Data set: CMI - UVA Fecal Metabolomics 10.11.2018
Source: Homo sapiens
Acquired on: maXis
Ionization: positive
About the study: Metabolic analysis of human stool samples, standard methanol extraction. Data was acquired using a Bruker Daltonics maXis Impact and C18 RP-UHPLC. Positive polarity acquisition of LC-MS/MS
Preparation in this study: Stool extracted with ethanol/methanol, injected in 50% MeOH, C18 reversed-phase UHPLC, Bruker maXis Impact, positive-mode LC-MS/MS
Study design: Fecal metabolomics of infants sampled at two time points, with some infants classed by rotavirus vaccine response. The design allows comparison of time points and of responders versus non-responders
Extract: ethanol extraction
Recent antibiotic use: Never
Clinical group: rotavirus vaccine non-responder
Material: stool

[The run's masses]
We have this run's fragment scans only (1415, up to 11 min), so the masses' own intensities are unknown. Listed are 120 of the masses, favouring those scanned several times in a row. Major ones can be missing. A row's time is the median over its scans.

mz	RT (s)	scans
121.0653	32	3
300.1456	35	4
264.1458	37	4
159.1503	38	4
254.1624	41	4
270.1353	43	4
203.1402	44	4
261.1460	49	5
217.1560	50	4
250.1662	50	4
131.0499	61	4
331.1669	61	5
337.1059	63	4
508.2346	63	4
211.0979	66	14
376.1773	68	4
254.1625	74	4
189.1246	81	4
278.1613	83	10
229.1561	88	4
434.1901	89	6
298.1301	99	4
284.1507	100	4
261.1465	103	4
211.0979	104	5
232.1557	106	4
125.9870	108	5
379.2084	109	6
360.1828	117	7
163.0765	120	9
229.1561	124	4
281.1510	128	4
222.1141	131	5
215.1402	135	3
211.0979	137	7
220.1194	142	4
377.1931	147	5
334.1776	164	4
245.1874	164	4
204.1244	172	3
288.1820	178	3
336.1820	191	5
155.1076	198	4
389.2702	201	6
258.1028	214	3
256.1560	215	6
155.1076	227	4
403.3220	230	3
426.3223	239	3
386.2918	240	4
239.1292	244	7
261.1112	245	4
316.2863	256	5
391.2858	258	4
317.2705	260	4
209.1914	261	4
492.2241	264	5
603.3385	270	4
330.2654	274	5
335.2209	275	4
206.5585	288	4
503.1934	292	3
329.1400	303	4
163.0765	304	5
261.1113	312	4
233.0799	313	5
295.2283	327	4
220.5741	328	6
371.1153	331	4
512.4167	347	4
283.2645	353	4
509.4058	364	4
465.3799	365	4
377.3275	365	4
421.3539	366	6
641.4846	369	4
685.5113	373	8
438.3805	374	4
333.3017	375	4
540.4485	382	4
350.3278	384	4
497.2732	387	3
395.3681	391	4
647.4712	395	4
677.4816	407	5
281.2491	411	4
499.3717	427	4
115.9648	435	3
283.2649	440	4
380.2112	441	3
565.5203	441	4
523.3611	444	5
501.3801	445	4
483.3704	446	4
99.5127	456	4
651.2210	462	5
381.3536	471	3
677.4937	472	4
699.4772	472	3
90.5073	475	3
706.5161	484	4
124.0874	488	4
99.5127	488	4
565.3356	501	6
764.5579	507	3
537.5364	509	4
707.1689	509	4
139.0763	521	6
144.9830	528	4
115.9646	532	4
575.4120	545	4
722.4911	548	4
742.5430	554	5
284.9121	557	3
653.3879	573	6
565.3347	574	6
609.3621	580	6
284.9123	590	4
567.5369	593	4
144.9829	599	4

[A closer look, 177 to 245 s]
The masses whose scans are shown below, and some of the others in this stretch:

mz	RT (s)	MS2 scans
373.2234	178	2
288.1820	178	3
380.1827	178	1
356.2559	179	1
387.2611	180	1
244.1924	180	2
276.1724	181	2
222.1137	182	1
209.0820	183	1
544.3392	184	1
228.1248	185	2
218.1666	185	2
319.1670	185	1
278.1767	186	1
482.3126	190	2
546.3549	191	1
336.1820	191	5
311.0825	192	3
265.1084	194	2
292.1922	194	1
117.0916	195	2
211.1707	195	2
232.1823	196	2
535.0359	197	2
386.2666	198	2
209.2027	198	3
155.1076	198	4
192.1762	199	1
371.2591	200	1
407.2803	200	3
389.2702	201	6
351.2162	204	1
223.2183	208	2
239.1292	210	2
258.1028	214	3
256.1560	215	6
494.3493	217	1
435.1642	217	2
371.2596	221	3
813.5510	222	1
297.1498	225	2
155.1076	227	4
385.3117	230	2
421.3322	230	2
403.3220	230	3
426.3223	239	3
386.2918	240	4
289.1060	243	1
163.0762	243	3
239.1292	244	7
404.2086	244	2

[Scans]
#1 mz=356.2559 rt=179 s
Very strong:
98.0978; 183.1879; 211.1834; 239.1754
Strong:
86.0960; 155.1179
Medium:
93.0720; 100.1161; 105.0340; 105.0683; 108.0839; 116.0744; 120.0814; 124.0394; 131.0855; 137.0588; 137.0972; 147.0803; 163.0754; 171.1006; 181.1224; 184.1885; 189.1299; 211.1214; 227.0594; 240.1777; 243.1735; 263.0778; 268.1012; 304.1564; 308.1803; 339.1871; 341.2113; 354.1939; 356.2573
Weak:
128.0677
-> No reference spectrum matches. No confident formula. By mass alone: 137.0972 C9H13O+, 131.0855 C10H11+, 120.0814 C8H10N+, 98.0978 C6H12N+, 86.0960 C5H12N+. Possible markers: 120.0814 (phenylalanine immonium), 86.0960 (leucine or isoleucine immonium).

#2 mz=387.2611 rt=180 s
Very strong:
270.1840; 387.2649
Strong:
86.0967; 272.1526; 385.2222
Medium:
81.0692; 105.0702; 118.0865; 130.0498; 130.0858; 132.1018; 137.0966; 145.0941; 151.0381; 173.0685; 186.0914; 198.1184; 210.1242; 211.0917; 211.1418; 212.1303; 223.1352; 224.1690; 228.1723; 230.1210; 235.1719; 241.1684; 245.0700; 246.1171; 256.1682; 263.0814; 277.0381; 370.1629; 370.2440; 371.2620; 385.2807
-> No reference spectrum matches. No confident formula. By mass alone: 130.0498 C5H8NO3+, 118.0865 C5H12NO2+, 105.0702 C8H9+, 86.0967 C5H12N+.

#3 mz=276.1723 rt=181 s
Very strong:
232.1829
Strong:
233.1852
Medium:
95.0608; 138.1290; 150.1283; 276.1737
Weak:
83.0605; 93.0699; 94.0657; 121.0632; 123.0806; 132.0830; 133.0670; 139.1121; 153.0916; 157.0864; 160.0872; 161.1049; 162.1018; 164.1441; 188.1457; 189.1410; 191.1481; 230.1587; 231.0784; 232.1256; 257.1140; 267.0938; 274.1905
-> Ion formula C15H22N3O2+; adduct and structure open.
Peaks:
95.0608 C5H7N2+
138.1290 C9H16N+
150.1283 C10H16N+
232.1829 C14H22N3+ (loss of CO2)
276.1737 precursor
Possible structures for C15H21N3O2 [M+H]+ (probability):
CCCCCc1cccn1C(Cc1cnc[nH]1)C(=O)O (in silico) (0.12)
other (0.88)

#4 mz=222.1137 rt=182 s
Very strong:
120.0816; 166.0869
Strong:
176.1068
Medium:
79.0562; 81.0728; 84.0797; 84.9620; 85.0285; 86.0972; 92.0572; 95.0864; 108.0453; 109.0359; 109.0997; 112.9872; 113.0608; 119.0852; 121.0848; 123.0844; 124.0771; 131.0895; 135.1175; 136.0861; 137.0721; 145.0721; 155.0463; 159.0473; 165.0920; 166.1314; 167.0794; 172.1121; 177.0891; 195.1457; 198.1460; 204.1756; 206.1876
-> Likely formula C12H15NO3 ([M+H]+, ion C12H16NO3+).
Peaks:
85.0285 C4H5O2+
86.0972 C5H12N+
95.0864 C7H11+
108.0453 C6H6NO+
113.0608 C6H9O2+
119.0852 C9H11+
120.0816 C8H10N+
124.0771 C7H10NO+ (loss of C5H6O2)
135.1175 C10H15+ (loss of C2HNO3)
165.0920 C10H13O2+ (loss of C2H3NO)
166.0869 C9H12NO2+ (loss of C3H4O)
176.1068 C11H14NO+ (loss of CH2O2)
Possible structures for C12H15NO3 [M+H]+ (probability):
3-phenyl-2-(propanoylamino)propanoic acid, CCC(=O)NC(Cc1ccccc1)C(=O)O (0.20)
other (0.80)

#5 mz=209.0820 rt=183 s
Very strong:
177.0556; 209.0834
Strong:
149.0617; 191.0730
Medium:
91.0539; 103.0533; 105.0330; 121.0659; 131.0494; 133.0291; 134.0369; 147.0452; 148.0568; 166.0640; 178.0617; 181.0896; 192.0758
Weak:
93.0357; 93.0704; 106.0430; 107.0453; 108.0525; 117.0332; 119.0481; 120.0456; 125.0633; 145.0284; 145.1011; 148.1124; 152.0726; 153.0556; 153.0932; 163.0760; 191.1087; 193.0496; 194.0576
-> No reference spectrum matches. No confident formula. Losses from the precursor: CH4O to 177.0556, C2H4O2 to 149.0617. By mass alone: 121.0659 C8H9O+, 91.0539 C7H7+.

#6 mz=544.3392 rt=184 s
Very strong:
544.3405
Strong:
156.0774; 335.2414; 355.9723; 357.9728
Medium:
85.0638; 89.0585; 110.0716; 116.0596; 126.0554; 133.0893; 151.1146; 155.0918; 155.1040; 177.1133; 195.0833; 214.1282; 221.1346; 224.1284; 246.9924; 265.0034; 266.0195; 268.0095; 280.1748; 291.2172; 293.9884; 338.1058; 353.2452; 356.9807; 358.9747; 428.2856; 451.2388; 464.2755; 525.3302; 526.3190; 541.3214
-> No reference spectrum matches. No confident formula. By mass alone: 110.0716 C5H8N3+. Possible markers: 110.0716 (histidine immonium).

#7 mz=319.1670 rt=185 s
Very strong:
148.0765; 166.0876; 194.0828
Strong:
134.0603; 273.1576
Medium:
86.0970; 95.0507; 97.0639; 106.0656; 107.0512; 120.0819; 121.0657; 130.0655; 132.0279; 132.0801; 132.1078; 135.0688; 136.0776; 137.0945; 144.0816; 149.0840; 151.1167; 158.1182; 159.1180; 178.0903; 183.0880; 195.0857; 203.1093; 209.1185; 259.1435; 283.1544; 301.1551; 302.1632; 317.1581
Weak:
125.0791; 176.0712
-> Likely formula C17H22N2O4 ([M+H]+, ion C17H23N2O4+).
Peaks:
86.0970 C5H12N+
106.0656 C7H8N+
120.0819 C8H10N+
121.0657 C8H9O+
130.0655 C9H8N+
134.0603 C8H8NO+
144.0816 C10H10N+
148.0765 C9H10NO+
158.1182 C8H16NO2+
159.1180 C12H15+
166.0876 C9H12NO2+
176.0712 C10H10NO2+
194.0828 C10H12NO3+
209.1185 C12H17O3+
301.1551 C17H21N2O3+ (loss of H2O)

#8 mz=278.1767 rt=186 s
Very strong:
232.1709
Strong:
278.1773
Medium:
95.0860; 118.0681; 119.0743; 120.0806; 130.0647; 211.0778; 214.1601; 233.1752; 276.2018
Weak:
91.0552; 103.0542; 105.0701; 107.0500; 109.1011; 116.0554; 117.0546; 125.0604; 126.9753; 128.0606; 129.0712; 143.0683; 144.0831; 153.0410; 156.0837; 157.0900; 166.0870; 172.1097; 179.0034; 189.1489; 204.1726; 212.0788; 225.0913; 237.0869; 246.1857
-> Likely formula C16H23NO3 ([M+H]+, ion C16H24NO3+).
Peaks:
91.0552 C7H7+
95.0860 C7H11+
103.0542 C8H7+
109.1011 C8H13+
119.0743 C8H9N+•
120.0806 C8H10N+
125.0604 C7H9O2+
130.0647 C9H8N+
166.0870 C9H12NO2+
214.1601 C15H20N+ (loss of CH2O2 + H2O)
232.1709 C15H22NO+ (loss of CH2O2)
278.1773 precursor
Possible structures for C16H23NO3 [M+H]+ (probability):
CCCCCC(=O)CNC(Cc1ccccc1)C(=O)O (in silico) (0.18)
other (0.82)

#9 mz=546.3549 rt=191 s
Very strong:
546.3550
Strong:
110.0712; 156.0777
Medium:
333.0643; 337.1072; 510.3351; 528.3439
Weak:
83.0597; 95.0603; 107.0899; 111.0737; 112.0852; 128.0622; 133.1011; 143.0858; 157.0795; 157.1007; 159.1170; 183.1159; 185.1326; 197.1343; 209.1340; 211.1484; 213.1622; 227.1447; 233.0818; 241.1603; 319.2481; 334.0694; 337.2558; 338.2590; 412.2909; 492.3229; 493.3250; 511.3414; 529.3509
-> Formula C30H47N3O6, ion [M+H]+. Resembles His-CA (C(=O)(CCC(C)C1CCC2C3C(O)CC4CC(O)CCC4(C)C3CC(O)C12C)NC(Cc1c[nH]cn1)C(=O)O) but not peak for peak; possibly an isomer. The isomer His-bMCA (CC(CCC(=O)NC(Cc1c[nH]cn1)C(=O)O)C1CCC2C3C(O)C(O)C4CC(O)CCC4(C)C3CCC12C) fits about as well.
Peaks:
95.0603 C5H7N2+
110.0712 C5H8N3+
133.1011 C10H13+
143.0858 C11H11+
156.0777 C6H10N3O2+
159.1170 C12H15+
185.1326 C14H17+
209.1340 C16H17+
211.1484 C16H19+
227.1447 C16H19O+
241.1603 C17H21O+
319.2481 C17H35O5+
337.2558 C24H33O+
492.3229 C30H42N3O3+ (loss of 3 H2O)
510.3351 C30H44N3O4+ (loss of 2 H2O)
528.3439 C30H46N3O5+ (loss of H2O)
546.3550 precursor

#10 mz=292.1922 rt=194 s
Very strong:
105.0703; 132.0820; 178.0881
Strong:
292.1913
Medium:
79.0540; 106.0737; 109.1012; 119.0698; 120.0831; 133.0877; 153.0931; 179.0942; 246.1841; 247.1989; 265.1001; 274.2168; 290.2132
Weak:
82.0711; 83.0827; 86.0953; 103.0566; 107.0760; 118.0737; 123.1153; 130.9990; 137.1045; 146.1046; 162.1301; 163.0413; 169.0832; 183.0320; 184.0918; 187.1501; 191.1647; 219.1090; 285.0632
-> Ion formula C17H26NO3+; adduct and structure open. This scan alone may not settle the call.
Peaks:
79.0540 C6H7+
105.0703 C8H9+
109.1012 C8H13+
132.0820 C9H10N+
292.1913 precursor

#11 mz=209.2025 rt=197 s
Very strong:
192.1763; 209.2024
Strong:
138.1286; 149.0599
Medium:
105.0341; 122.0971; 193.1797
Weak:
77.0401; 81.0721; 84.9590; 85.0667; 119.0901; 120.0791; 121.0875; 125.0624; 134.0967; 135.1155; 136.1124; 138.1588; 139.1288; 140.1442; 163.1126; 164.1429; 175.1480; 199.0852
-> Ion formula C13H25N2+; adduct and structure open.
Peaks:
122.0971 C8H12N+ (loss of C5H13N)
138.1286 C9H16N+ (loss of C4H9N)
192.1763 C13H22N+ (loss of NH3)
209.2024 precursor

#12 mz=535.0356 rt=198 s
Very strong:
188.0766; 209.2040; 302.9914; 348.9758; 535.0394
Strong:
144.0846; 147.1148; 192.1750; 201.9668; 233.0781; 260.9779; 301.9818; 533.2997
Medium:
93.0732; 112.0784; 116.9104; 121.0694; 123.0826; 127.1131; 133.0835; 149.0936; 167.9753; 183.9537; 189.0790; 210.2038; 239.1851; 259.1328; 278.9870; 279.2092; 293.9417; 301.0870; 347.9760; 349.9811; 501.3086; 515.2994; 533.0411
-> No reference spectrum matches. No confident formula. By mass alone: 127.1131 C8H15O+.

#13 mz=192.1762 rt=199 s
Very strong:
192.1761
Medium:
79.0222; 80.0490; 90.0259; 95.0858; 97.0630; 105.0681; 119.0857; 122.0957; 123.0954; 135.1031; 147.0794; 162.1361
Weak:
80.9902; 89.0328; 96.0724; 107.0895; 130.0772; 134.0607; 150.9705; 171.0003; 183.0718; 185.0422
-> Ion formula C13H22N+; adduct and structure open. This scan alone may not settle the call.

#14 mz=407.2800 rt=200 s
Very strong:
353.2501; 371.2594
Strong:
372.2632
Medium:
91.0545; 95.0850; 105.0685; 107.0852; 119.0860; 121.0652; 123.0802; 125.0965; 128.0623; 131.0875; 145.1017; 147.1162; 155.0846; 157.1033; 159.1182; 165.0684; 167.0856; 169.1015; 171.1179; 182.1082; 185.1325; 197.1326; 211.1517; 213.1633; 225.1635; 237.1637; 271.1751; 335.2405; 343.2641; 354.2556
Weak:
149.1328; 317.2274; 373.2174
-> Ion formula C24H39O5+; adduct and structure open. Class: Steroids and steroid derivatives.
Peaks:
91.0545 C7H7+
95.0850 C7H11+
107.0852 C8H11+
119.0860 C9H11+
121.0652 C8H9O+
123.0802 C8H11O+
125.0965 C8H13O+
145.1017 C11H13+
149.1328 C11H17+
159.1182 C12H15+
167.0856 C13H11+
169.1015 C13H13+
171.1179 C13H15+
185.1325 C14H17+
197.1326 C15H17+
317.2274 C24H29+
343.2641 C23H35O2+ (loss of CH2O2 + H2O)
353.2501 C24H33O2+ (loss of 3 H2O)
371.2594 C24H35O3+ (loss of 2 H2O)
Possible structures (probability):
3beta,7alpha,12alpha-Trihydroxychol-5-en-24-oic Acid, CC(CCC(=O)O)C1CCC2C3C(O)C=C4CC(O)CCC4(C)C3CC(O)C12C as [M+H]+ (0.06)
CC(CCC(=O)O)C1CCC2C3C(O)C(O)C4CC(O)CCC4(C)C3CC(O)C12C as [M+H-H2O]+ (0.05)
3-alpha-7-beta-12-keto, CC(CCC(=O)O)C1CCC2C3C(O)CC4CC(O)CCC4(C)C3CC(=O)C12C as [M+H]+ (0.04)
other (0.85)

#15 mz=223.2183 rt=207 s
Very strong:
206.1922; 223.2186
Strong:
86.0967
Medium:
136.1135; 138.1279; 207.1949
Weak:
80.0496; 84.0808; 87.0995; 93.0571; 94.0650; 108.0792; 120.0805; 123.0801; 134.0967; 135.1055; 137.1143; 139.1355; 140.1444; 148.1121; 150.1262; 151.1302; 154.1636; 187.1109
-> Likely formula C14H26N2 ([M+H]+, ion C14H27N2+).
Peaks:
84.0808 C5H10N+
86.0967 C5H12N+
120.0805 C8H10N+
136.1135 C9H14N+ (loss of C5H13N)
138.1279 C9H16N+ (loss of C5H11N)
140.1444 C9H18N+ (loss of C5H9N)
206.1922 C14H24N+ (loss of NH3)
223.2186 precursor

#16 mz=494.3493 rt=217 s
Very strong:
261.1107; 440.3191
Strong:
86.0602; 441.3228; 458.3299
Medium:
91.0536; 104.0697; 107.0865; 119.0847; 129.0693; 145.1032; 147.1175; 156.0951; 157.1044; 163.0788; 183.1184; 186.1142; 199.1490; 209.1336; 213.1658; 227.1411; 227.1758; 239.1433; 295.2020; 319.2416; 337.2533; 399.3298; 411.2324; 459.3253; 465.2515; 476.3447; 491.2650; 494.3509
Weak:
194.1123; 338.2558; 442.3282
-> Ion formula C28H48NO6+; adduct and structure open.

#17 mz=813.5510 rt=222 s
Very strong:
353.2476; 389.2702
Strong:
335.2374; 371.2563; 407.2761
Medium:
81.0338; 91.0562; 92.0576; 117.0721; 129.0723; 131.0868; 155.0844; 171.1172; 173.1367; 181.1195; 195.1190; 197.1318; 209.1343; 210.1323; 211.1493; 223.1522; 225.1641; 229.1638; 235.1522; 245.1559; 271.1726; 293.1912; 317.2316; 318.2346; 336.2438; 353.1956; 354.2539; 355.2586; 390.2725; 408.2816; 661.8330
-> Ion formula C48H77O10+; adduct and structure open.
Peaks:
81.0338 C5H5O+
131.0868 C10H11+
171.1172 C13H15+
209.1343 C16H17+
211.1493 C16H19+
225.1641 C17H21+
245.1559 C16H21O2+
293.1912 C21H25O+
335.2374 C24H31O+
353.1956 C19H29O6+
353.2476 C24H33O2+
389.2702 C24H37O4+
407.2761 C31H35+

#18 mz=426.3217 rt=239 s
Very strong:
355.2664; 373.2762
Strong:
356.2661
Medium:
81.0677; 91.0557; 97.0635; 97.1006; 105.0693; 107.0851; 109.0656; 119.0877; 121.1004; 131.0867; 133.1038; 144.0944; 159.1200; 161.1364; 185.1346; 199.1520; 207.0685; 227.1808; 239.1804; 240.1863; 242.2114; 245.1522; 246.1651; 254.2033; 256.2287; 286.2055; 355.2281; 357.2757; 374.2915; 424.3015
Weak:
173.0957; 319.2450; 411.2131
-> [M+NH4]+ of C24H40O5; probably cholic acid, CC(CCC(=O)O)C1CCC2C3C(O)CC4CC(O)CCC4(C)C3CC(O)C12C or a near isomer.
Peaks:
107.0851 C8H11+
109.0656 C7H9O+
131.0867 C10H11+
227.1808 C17H23+
242.2114 C14H28NO2+
256.2287 C15H30NO2+
355.2664 C24H35O2+
373.2762 C24H37O3+ (loss of 2 H2O + NH3)
374.2915 C20H40NO5+ (loss of C4H4)
Possible structures for C24H40O5 [M+NH4]+ (probability):
cholic acid, CC(CCC(=O)O)C1CCC2C3C(O)CC4CC(O)CCC4(C)C3CC(O)C12C (0.26)
avicholic acid, CC(CCC(=O)O)C1C(O)CC2C3C(O)CC4CC(O)CCC4(C)C3CCC21C (0.11)
1,3,12-Trihydroxycholan-24-oic acid, CC(CCC(=O)O)C1CCC2C3CCC4CC(O)CC(O)C4(C)C3CC(O)C12C (0.07)
1beta,3alpha,7alpha-Trihydroxy-5beta-cholan-24-oic Acid, CC(CCC(=O)O)C1CCC2C3C(O)CC4CC(O)CC(O)C4(C)C3CCC12C (0.06)
other (0.50)

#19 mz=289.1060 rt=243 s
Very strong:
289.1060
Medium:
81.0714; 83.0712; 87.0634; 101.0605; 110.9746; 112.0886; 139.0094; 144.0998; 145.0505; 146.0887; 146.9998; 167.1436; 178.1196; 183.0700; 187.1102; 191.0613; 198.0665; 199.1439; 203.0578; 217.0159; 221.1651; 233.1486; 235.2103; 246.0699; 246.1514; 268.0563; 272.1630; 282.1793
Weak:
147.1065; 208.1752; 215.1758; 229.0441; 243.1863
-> Best ion formula, uncertain: C14H18NaO5+. This ion alone may not settle the call.

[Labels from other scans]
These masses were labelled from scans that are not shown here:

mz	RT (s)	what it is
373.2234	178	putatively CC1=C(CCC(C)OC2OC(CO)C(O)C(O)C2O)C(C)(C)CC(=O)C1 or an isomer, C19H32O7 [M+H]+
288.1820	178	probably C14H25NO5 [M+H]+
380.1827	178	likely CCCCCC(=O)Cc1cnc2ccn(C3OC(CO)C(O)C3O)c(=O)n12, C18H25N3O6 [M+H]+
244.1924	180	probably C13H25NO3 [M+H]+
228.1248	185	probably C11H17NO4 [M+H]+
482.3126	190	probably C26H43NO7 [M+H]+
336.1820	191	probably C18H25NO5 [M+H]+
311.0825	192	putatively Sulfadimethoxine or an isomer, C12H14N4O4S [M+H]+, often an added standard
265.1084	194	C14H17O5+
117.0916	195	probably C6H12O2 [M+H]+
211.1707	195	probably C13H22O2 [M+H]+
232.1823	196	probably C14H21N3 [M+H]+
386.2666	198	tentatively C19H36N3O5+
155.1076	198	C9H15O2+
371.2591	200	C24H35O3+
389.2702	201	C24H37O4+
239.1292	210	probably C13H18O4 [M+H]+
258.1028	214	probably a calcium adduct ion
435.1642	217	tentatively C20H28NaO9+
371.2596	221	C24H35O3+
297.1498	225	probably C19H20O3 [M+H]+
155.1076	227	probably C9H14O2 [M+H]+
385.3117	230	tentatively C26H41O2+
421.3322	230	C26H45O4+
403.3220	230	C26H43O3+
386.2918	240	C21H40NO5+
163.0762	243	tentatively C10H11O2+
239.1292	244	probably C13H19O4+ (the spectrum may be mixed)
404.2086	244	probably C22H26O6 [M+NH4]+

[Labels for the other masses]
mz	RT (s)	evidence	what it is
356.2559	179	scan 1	unassigned
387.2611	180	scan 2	unassigned
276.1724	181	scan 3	C15H22N3O2+
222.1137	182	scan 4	probably C12H15NO3 [M+H]+
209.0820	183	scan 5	unassigned
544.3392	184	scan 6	unassigned
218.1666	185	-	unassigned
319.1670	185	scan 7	probably C17H22N2O4 [M+H]+
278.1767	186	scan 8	probably C16H23NO3 [M+H]+
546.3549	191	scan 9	tentatively His-CA or an isomer, C30H47N3O6 [M+H]+
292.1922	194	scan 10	probably C17H26NO3+
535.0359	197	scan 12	unassigned
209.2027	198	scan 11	C13H25N2+
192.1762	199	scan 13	probably C13H22N+
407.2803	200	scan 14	C24H39O5+
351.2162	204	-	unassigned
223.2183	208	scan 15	probably C14H26N2 [M+H]+
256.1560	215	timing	probably [M+NH4]+ of the molecule that gives 239.1292 (C13H18O4)
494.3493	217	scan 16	probably C28H48NO6+
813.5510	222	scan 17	C48H77O10+
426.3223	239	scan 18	likely cholic acid or an isomer, C24H40O5 [M+NH4]+
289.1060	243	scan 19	tentatively C14H18NaO5+

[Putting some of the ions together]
- At 210 s, 2 masses probably come from one molecule, C13H18O4: 239.1292 [M+H]+ and 256.1560 [M+NH4]+.